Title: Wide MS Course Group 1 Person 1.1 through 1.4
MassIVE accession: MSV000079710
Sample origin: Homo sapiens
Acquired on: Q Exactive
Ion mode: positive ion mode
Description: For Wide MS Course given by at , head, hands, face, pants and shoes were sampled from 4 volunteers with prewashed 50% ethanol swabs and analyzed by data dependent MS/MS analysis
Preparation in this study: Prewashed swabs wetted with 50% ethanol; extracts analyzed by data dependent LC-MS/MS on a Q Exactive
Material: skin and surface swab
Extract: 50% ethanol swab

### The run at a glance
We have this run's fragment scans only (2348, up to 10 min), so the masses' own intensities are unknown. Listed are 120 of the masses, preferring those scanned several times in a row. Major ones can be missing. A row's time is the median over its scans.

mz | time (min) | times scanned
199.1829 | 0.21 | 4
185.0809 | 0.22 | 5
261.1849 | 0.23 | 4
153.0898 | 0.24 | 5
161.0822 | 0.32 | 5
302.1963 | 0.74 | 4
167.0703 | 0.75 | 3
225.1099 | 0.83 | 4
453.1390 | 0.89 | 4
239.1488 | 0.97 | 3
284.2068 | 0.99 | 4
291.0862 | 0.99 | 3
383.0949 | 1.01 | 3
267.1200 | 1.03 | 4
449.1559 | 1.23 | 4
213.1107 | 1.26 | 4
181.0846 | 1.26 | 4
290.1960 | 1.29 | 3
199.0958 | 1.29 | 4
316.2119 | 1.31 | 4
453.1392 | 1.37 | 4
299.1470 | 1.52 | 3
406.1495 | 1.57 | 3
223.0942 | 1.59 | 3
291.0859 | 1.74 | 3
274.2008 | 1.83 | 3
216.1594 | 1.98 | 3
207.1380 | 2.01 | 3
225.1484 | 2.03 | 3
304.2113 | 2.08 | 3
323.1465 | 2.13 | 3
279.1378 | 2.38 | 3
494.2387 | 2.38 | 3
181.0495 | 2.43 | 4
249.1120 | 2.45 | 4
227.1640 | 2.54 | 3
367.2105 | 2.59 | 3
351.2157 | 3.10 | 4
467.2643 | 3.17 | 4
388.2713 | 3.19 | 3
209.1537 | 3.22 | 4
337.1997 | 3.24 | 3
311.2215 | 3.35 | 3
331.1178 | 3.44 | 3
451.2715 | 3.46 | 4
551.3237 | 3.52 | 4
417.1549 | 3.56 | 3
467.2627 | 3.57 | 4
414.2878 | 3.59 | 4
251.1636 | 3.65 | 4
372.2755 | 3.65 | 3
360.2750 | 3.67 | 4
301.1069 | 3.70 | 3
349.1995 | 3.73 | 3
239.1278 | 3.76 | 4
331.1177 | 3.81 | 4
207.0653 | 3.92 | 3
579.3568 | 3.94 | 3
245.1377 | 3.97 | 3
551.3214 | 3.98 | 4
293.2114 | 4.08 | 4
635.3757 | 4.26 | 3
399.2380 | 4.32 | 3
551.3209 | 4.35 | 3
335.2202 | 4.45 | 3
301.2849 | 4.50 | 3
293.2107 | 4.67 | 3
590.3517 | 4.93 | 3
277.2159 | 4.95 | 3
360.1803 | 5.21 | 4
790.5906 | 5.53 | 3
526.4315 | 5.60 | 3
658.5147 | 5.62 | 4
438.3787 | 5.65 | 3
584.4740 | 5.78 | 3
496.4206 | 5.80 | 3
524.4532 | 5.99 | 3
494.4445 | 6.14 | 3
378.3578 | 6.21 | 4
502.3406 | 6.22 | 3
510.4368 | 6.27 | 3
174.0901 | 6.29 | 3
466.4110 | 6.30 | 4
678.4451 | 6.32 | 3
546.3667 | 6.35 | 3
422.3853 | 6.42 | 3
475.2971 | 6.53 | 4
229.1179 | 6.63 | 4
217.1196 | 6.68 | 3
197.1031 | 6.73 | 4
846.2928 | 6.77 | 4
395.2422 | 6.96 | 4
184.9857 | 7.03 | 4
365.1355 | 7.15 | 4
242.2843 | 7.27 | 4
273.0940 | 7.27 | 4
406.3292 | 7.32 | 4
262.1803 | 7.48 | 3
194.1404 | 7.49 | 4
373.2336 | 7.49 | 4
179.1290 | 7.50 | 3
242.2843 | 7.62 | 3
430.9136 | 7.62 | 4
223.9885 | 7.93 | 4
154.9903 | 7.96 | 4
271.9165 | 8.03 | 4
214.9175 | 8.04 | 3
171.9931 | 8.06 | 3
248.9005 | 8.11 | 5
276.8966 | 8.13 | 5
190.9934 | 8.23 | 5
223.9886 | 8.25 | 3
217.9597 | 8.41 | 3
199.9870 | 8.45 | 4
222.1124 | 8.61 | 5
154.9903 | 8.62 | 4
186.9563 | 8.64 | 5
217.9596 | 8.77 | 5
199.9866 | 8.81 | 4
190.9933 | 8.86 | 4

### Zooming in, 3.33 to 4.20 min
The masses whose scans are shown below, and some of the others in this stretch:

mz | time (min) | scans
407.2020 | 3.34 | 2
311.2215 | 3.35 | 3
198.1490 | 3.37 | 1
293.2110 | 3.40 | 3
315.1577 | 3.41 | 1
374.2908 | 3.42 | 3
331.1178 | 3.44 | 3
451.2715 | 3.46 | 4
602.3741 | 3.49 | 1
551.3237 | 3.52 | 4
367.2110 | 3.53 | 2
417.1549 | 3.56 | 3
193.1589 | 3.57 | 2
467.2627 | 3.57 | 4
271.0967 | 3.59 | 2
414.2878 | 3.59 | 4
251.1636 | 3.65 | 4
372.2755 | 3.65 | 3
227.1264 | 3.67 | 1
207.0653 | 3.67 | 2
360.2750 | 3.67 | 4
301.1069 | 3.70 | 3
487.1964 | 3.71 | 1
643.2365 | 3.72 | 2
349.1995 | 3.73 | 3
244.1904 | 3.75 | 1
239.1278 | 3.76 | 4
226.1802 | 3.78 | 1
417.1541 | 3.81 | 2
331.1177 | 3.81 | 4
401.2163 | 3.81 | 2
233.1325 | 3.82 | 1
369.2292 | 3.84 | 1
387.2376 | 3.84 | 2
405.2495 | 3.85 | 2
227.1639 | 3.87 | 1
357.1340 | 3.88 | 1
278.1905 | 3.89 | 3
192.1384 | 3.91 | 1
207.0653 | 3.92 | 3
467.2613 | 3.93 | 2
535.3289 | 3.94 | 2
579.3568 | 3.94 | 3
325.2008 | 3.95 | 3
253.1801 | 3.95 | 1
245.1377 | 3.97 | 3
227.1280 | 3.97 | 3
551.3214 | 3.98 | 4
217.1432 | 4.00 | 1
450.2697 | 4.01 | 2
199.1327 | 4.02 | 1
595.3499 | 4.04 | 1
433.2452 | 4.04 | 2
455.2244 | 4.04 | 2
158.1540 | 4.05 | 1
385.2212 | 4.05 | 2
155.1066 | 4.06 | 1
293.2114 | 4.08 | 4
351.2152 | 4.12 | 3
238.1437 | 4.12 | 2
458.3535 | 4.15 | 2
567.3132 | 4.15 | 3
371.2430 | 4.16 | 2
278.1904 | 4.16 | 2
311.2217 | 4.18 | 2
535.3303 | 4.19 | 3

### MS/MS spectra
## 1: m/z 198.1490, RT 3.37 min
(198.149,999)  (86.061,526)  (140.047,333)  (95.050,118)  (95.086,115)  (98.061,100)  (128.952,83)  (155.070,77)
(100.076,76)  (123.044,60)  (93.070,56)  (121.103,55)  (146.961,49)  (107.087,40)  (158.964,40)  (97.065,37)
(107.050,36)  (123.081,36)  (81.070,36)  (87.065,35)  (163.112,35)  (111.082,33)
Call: The ion is C11H20NO2+. Estimated probability 0.99.
Assigned peaks:
198.149: precursor
163.112: C11H15O+
107.050: C7H7O+
100.076: C5H10NO+
98.061: C5H8NO+
97.065: C6H9O+
95.086: C7H11+
95.050: C6H7O+
93.070: C7H9+
86.061: C4H8NO+
81.070: C6H9+

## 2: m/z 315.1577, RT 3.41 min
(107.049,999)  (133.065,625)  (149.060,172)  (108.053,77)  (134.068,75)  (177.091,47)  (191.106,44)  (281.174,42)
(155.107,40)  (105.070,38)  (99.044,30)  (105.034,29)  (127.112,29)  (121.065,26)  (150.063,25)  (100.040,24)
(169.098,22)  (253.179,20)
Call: Level 3: C19H22O4 | [M+H]+ | Platyphyllonol or isomer | O=C(CCc1ccc(O)cc1)CC(O)CCc1ccc(O)cc1.
Assigned peaks:
133.065: C9H9O+
121.065: C8H9O+
107.049: C7H7O+
105.070: C8H9+

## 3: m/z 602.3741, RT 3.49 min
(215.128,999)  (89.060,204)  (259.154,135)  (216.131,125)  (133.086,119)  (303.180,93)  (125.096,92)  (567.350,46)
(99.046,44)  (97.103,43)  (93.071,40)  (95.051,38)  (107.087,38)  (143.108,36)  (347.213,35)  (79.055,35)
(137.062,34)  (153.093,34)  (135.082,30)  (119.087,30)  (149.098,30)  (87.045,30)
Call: Ion formula probably C27H56NO13+. This ion alone may not settle the call. Estimated probability 0.68.
Assigned peaks:
303.180: C15H27O6+
259.154: C13H23O5+
215.128: C11H19O4+
133.086: C6H13O3+
89.060: C4H9O2+

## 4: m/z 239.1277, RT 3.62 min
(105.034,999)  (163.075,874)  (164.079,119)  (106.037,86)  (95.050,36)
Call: Ion C13H19O4+, likely [M+H]+ of C13H18O4; structure open. Estimated probability 0.96.
Assigned peaks:
163.075: C10H11O2+
105.034: C7H5O+

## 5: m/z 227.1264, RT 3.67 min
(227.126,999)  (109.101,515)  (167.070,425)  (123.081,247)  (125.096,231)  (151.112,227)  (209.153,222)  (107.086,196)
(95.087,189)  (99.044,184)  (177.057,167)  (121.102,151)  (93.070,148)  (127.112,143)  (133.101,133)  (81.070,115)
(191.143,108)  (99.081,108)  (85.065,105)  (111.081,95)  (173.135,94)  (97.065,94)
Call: By mass alone: 151.112 C10H15O+, 133.101 C10H13+, 127.112 C8H15O+, 121.102 C9H13+, 111.081 C7H11O+, 109.101 C8H13+, 107.086 C8H11+, 99.081 C6H11O+, 99.044 C5H7O2+, 97.065 C6H9O+, 93.070 C7H9+, 85.065 C5H9O+, 81.070 C6H9+.

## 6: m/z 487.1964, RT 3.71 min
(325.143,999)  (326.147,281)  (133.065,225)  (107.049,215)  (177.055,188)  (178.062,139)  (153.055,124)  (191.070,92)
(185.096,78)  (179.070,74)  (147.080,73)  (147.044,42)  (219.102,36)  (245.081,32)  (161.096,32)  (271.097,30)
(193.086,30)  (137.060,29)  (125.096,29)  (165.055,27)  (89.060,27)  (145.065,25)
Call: The ion is best explained as C26H31O9+.
Assigned peaks:
325.143: C20H21O4+
191.070: C11H11O3+
185.096: C13H13O+
179.070: C10H11O3+
178.062: C10H10O3+•
177.055: C10H9O3+
153.055: C8H9O3+
147.080: C10H11O+
147.044: C9H7O2+
133.065: C9H9O+
107.049: C7H7O+

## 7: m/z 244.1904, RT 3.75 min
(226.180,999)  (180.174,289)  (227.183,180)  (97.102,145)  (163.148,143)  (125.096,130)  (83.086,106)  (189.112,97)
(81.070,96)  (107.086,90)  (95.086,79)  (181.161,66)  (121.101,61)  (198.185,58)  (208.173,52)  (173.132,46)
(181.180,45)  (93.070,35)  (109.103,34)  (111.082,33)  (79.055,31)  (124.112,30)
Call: Ion C13H26NO3+, likely [M+H]+ of C13H25NO3; structure open. Estimated probability 0.96.
Chance of each structure for C13H25NO3 [M+H]+:
13-amino-13-oxotridecanoic acid, NC(=O)CCCCCCCCCCCC(=O)O (in silico): 21%
something else: 79%
Assigned peaks:
226.180: C13H24NO2+
198.185: C12H24NO+
180.174: C12H22N+
173.132: C13H17+
163.148: C12H19+
121.101: C9H13+
107.086: C8H11+
97.102: C7H13+
95.086: C7H11+
83.086: C6H11+
81.070: C6H9+

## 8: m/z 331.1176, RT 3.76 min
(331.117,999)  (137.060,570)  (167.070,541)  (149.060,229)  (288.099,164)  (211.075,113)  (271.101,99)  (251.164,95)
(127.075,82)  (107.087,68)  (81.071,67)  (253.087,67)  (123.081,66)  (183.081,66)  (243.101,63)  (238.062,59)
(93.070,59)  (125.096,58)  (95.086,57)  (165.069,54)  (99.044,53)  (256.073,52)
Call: Ion C18H19O6+, likely [M+H]+ of C18H18O6; structure open. Estimated probability 0.80.
Assigned peaks:
331.117: precursor
288.099: C16H16O5+•
253.087: C16H13O3+
243.101: C15H15O3+
238.062: C15H10O3+•
211.075: C14H11O2+
183.081: C13H11O+
167.070: C9H11O3+
165.069: C13H9+
149.060: C9H9O2+
137.060: C8H9O2+
127.075: C7H11O2+
99.044: C5H7O2+
95.086: C7H11+
93.070: C7H9+
81.071: C6H9+

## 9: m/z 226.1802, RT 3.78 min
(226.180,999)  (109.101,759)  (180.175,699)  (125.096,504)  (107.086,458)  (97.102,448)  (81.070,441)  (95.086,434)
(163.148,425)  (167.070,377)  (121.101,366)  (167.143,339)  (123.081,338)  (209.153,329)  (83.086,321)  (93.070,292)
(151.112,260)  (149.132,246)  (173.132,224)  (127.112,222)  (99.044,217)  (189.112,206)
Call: Comes out with scan 7, and together they fit one molecule, C13H25NO3, as [M+H]+ there and [M+H-H2O]+ here. The ion is then C13H24NO2+.
Assigned peaks:
226.180: precursor
209.153: C13H21O2+
180.175: C12H22N+
173.132: C13H17+
167.143: C11H19O+
163.148: C12H19+
151.112: C10H15O+
149.132: C11H17+
127.112: C8H15O+
121.101: C9H13+
109.101: C8H13+
107.086: C8H11+
99.044: C5H7O2+
97.102: C7H13+
95.086: C7H11+
93.070: C7H9+
83.086: C6H11+
81.070: C6H9+

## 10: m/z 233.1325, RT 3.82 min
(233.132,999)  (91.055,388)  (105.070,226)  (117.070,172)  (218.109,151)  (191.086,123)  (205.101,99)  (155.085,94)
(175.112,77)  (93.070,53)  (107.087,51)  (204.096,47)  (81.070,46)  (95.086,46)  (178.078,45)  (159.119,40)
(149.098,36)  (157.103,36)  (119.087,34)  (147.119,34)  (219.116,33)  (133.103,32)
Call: The ion is C18H17+. Estimated probability 1.00.
Assigned peaks:
233.132: precursor
218.109: C17H14+•
205.101: C16H13+
191.086: C15H11+
178.078: C14H10+•
155.085: C12H11+
117.070: C9H9+
105.070: C8H9+
95.086: C7H11+
93.070: C7H9+
91.055: C7H7+
81.070: C6H9+

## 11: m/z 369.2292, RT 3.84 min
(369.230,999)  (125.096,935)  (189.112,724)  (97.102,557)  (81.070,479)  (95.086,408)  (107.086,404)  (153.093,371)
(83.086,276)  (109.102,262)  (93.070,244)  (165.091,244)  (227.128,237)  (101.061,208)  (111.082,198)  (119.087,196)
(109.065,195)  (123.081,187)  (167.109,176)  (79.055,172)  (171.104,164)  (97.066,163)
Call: The ion is C20H33O6+. Estimated probability 1.00.
Assigned peaks:
369.230: precursor
227.128: C12H19O4+
189.112: C9H17O4+
165.091: C10H13O2+
109.102: C8H13+
109.065: C7H9O+
107.086: C8H11+
97.102: C7H13+
95.086: C7H11+
93.070: C7H9+
83.086: C6H11+
81.070: C6H9+
79.055: C6H7+

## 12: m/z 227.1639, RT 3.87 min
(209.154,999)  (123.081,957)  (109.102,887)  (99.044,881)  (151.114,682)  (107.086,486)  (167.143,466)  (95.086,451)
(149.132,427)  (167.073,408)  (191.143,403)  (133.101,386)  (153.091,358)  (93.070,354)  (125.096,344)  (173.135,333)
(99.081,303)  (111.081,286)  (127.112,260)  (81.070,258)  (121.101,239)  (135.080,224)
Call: Ion C13H23O3+, likely [M+H]+ of C13H22O3; structure open. Estimated probability 0.91.
Chance of each structure for C13H22O3 [M+H]+:
6,6-dimethyl-2,5,10-undecanetrione, CC(=O)CCCC(C)(C)C(=O)CCC(C)=O: 17%
something else: 83%
Assigned peaks:
209.154: C13H21O2+
191.143: C13H19O+
167.143: C11H19O+
153.091: C9H13O2+
149.132: C11H17+
133.101: C10H13+
127.112: C8H15O+
121.101: C9H13+
111.081: C7H11O+
109.102: C8H13+
107.086: C8H11+
99.081: C6H11O+
99.044: C5H7O2+
95.086: C7H11+
93.070: C7H9+
81.070: C6H9+

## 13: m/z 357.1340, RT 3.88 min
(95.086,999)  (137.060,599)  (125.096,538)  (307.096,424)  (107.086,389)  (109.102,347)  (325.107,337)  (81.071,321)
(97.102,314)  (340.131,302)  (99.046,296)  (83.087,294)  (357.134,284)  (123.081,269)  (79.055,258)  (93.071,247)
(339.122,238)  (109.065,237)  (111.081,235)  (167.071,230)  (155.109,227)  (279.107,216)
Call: Ion C20H21O6+, likely [M+H]+ of C20H20O6; structure open. Estimated probability 0.74.
Chance of each structure for C20H20O6 [M+H]+:
Pluviatilol, COc1cc(C2OCC3C(c4ccc5c(c4)OCO5)OCC23)ccc1O: 21%
Conidendrin, COc1cc(C2c3cc(O)c(OC)cc3CC3C(=O)OCC32)ccc1O: 18%
Balanophonin, COc1cc(C2Oc3c(OC)cc(C=CC=O)cc3C2CO)ccc1O: 9%
Pluviatolide, COc1cc(CC2C(=O)OCC2Cc2ccc3c(c2)OCO3)ccc1O: 5%
Cubebin, OC1OCC(Cc2ccc3c(c2)OCO3)C1Cc1ccc2c(c1)OCO2: 4%
something else: 43%
Assigned peaks:
357.134: precursor
340.131: C20H20O5+•
339.122: C20H19O5+
325.107: C19H17O5+
307.096: C19H15O4+
167.071: C9H11O3+
137.060: C8H9O2+
111.081: C7H11O+
109.102: C8H13+
109.065: C7H9O+
107.086: C8H11+
97.102: C7H13+
95.086: C7H11+
79.055: C6H7+

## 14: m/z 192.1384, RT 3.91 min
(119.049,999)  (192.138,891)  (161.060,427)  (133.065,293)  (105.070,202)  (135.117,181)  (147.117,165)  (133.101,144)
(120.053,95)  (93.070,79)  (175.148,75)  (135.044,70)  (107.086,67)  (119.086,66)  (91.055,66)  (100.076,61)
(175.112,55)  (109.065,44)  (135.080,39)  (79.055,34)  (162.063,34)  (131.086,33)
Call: The ion is C12H18NO+. Estimated probability 1.00.
Assigned peaks:
192.138: precursor
175.112: C12H15O+
147.117: C11H15+
135.117: C10H15+
133.101: C10H13+
133.065: C9H9O+
119.086: C9H11+
119.049: C8H7O+
109.065: C7H9O+
107.086: C8H11+
105.070: C8H9+
100.076: C5H10NO+
93.070: C7H9+
91.055: C7H7+

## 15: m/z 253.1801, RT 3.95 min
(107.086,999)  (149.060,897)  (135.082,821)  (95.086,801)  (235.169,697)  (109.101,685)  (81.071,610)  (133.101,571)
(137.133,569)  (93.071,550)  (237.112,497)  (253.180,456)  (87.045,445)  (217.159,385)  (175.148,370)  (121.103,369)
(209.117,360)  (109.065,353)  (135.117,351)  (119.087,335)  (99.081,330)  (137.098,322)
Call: Ion C15H25O3+, likely [M+H]+ of C15H24O3; structure open. Estimated probability 0.94.
Assigned peaks:
253.180: precursor
235.169: C15H23O2+
217.159: C15H21O+
209.117: C12H17O3+
175.148: C13H19+
137.133: C10H17+
135.117: C10H15+
133.101: C10H13+
109.101: C8H13+
109.065: C7H9O+
107.086: C8H11+
99.081: C6H11O+
95.086: C7H11+
87.045: C4H7O2+
81.071: C6H9+

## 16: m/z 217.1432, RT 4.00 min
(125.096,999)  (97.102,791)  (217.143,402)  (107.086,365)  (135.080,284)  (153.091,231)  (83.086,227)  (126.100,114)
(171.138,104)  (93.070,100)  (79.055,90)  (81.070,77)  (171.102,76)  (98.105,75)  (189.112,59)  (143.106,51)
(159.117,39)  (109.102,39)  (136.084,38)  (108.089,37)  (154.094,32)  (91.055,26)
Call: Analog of Azelaic acid (O=C(O)CCCCCCCC(=O)O); mass difference +28.0313, +C2H4. So [M+H]+ of C11H20O4. Reads as C2H4 more (chain two carbons longer, or two methyls). Treat the relationship as a lead only.
Assigned peaks:
217.143: precursor
189.112: C9H17O4+
171.138: C10H19O2+
171.102: C9H15O3+
153.091: C9H13O2+
143.106: C8H15O2+
109.102: C8H13+
107.086: C8H11+
97.102: C7H13+
93.070: C7H9+
91.055: C7H7+
83.086: C6H11+
81.070: C6H9+
79.055: C6H7+

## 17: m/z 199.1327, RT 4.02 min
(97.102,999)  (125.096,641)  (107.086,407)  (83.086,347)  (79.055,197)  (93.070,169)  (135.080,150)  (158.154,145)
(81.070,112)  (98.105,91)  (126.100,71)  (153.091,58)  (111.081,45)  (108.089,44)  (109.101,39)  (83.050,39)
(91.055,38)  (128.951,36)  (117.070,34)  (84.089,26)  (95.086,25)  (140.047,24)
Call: Elutes with scan 16, and together they fit one molecule, C11H20O4, as [M+H]+ there and [M+H-H2O]+ here. The ion is then C11H19O3+.
Chance of each structure for C11H20O4 [M+H-H2O]+:
azelaic acid monoethyl ester, CCOC(=O)CCCCCCCC(=O)O: 28%
something else: 72%
Assigned peaks:
153.091: C9H13O2+
111.081: C7H11O+
107.086: C8H11+
97.102: C7H13+
93.070: C7H9+
83.086: C6H11+
81.070: C6H9+
79.055: C6H7+

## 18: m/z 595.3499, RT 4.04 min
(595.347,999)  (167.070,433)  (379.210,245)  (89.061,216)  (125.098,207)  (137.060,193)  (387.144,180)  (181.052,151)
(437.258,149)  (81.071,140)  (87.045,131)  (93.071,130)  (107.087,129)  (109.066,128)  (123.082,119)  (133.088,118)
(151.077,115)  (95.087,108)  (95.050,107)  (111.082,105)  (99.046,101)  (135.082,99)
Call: No annotation.

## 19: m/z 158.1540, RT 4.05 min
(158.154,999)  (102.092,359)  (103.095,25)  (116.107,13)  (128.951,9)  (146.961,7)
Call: Ion C9H20NO+, likely [M+H]+ of C9H19NO; structure open. Estimated probability 0.99.
Chance of each structure for C9H19NO [M+H]+:
N-(2-methylpropyl)pentanamide, CCCCC(=O)NCC(C)C: 6%
N,N-dibutylformamide, CCCCN(C=O)CCCC: 3%
3-methyl-N-(2-methylpropyl)butanamide, CC(C)CNC(=O)CC(C)C: 3%
something else: 88%
Assigned peaks:
158.154: precursor
102.092: C5H12NO+

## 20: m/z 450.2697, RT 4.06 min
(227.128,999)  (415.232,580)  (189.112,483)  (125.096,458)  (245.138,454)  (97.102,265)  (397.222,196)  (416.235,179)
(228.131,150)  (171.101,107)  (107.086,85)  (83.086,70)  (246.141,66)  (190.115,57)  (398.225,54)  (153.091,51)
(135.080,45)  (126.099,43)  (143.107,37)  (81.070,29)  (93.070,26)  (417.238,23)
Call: Ion formula probably C21H40NO9+.
Assigned peaks:
415.232: C21H35O8+
397.222: C21H33O7+
245.138: C12H21O5+
227.128: C12H19O4+
189.112: C9H17O4+
171.101: C9H15O3+
153.091: C9H13O2+
107.086: C8H11+
97.102: C7H13+
83.086: C6H11+

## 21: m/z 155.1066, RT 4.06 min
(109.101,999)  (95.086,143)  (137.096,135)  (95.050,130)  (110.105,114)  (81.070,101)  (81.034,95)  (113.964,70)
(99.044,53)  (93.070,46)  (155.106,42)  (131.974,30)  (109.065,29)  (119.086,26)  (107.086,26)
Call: The ion is C9H15O2+. Estimated probability 1.00.
Assigned peaks:
155.106: precursor
137.096: C9H13O+
109.101: C8H13+
99.044: C5H7O2+
95.086: C7H11+
95.050: C6H7O+
93.070: C7H9+
81.070: C6H9+
81.034: C5H5O+

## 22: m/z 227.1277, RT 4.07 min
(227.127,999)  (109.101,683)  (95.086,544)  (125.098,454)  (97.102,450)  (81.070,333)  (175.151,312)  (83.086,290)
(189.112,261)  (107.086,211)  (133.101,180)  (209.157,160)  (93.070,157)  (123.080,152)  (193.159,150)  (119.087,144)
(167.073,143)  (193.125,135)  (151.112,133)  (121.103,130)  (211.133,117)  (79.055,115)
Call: The ion is C12H19O4+. Possibly formed in the source. Estimated probability 0.99.
Assigned peaks:
227.127: precursor
189.112: C9H17O4+
151.112: C10H15O+
133.101: C10H13+
109.101: C8H13+
107.086: C8H11+
97.102: C7H13+
95.086: C7H11+
93.070: C7H9+
83.086: C6H11+
81.070: C6H9+
79.055: C6H7+

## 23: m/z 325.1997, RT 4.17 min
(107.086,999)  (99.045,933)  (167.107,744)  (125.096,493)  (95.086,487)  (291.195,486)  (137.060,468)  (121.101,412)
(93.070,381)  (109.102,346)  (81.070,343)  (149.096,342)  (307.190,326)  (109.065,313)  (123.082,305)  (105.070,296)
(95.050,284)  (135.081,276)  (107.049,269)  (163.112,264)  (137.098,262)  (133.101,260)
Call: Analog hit: FA 18:3;O2 | [M+H-H2O]+ | delta +31.9898 | +O2. That gives C18H29O5+. Treat the relationship as a lead only.
Assigned peaks:
307.190: C18H27O4+
167.107: C10H15O2+
163.112: C11H15O+
149.096: C10H13O+
137.060: C8H9O2+
133.101: C10H13+
121.101: C9H13+
109.102: C8H13+
109.065: C7H9O+
107.086: C8H11+
107.049: C7H7O+
105.070: C8H9+
99.045: C5H7O2+
95.086: C7H11+
95.050: C6H7O+
93.070: C7H9+
81.070: C6H9+

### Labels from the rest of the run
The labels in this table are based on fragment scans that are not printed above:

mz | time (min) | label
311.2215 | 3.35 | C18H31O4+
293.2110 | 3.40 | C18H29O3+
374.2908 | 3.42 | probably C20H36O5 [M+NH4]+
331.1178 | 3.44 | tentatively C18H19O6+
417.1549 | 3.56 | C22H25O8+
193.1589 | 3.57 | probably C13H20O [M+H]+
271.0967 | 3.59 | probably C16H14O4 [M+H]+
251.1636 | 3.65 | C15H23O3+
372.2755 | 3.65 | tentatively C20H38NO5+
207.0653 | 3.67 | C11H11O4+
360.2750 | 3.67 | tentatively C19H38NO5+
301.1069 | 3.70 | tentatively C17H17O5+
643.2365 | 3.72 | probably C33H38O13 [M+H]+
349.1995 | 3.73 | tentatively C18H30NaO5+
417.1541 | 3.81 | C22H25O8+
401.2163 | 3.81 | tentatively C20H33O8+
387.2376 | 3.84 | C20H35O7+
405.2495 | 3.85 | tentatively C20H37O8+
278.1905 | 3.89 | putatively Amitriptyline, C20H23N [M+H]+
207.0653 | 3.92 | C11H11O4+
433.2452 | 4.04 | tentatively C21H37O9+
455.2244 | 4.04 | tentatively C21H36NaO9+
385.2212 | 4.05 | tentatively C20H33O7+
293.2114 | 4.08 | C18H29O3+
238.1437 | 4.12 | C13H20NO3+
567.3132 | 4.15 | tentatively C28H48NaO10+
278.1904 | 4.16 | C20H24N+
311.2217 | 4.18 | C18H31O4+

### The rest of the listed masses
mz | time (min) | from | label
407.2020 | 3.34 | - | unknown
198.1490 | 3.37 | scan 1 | C11H20NO2+
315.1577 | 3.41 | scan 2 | tentatively Platyphyllonol or an isomer, C19H22O4 [M+H]+
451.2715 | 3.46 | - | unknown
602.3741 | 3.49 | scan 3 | tentatively C27H56NO13+
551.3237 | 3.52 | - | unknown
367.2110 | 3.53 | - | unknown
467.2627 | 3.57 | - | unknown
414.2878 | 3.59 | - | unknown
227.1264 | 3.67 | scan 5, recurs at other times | unknown (perhaps background, or a peak's tail)
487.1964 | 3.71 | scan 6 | C26H31O9+
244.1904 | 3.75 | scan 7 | probably C13H25NO3 [M+H]+
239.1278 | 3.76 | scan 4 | probably C13H18O4 [M+H]+
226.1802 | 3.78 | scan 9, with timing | probably [M+H-H2O]+ of the molecule that gives 244.1904 (C13H25NO3)
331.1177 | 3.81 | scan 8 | probably C18H18O6 [M+H]+
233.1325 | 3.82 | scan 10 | C18H17+
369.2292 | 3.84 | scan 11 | C20H33O6+
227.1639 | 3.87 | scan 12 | probably C13H22O3 [M+H]+
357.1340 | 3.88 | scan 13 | probably C20H20O6 [M+H]+
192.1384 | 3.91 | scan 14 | C12H18NO+
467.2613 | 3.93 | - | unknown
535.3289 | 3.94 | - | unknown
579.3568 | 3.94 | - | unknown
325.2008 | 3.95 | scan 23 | C18H29O5+
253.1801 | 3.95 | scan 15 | probably C15H24O3 [M+H]+
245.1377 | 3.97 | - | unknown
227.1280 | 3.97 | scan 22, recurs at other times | C12H19O4+ (perhaps background, or a peak's tail)
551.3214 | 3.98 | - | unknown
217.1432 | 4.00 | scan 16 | probably C11H20O4 [M+H]+
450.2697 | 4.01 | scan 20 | tentatively C21H40NO9+
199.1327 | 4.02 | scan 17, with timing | probably [M+H-H2O]+ of the molecule that gives 217.1432 (C11H20O4)
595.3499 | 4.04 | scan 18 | unknown
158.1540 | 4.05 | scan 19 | probably C9H19NO [M+H]+
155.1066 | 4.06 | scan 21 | C9H15O2+
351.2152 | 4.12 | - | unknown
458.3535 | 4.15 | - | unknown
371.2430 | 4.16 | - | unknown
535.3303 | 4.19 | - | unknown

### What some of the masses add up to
- At 3.75 min, 2 masses probably come from one molecule, C13H25NO3: 244.1904 [M+H]+ and 226.1802 [M+H-H2O]+.
- At 4.00 min, 2 masses probably come from one molecule, C11H20O4: 217.1432 [M+H]+ and 199.1327 [M+H-H2O]+.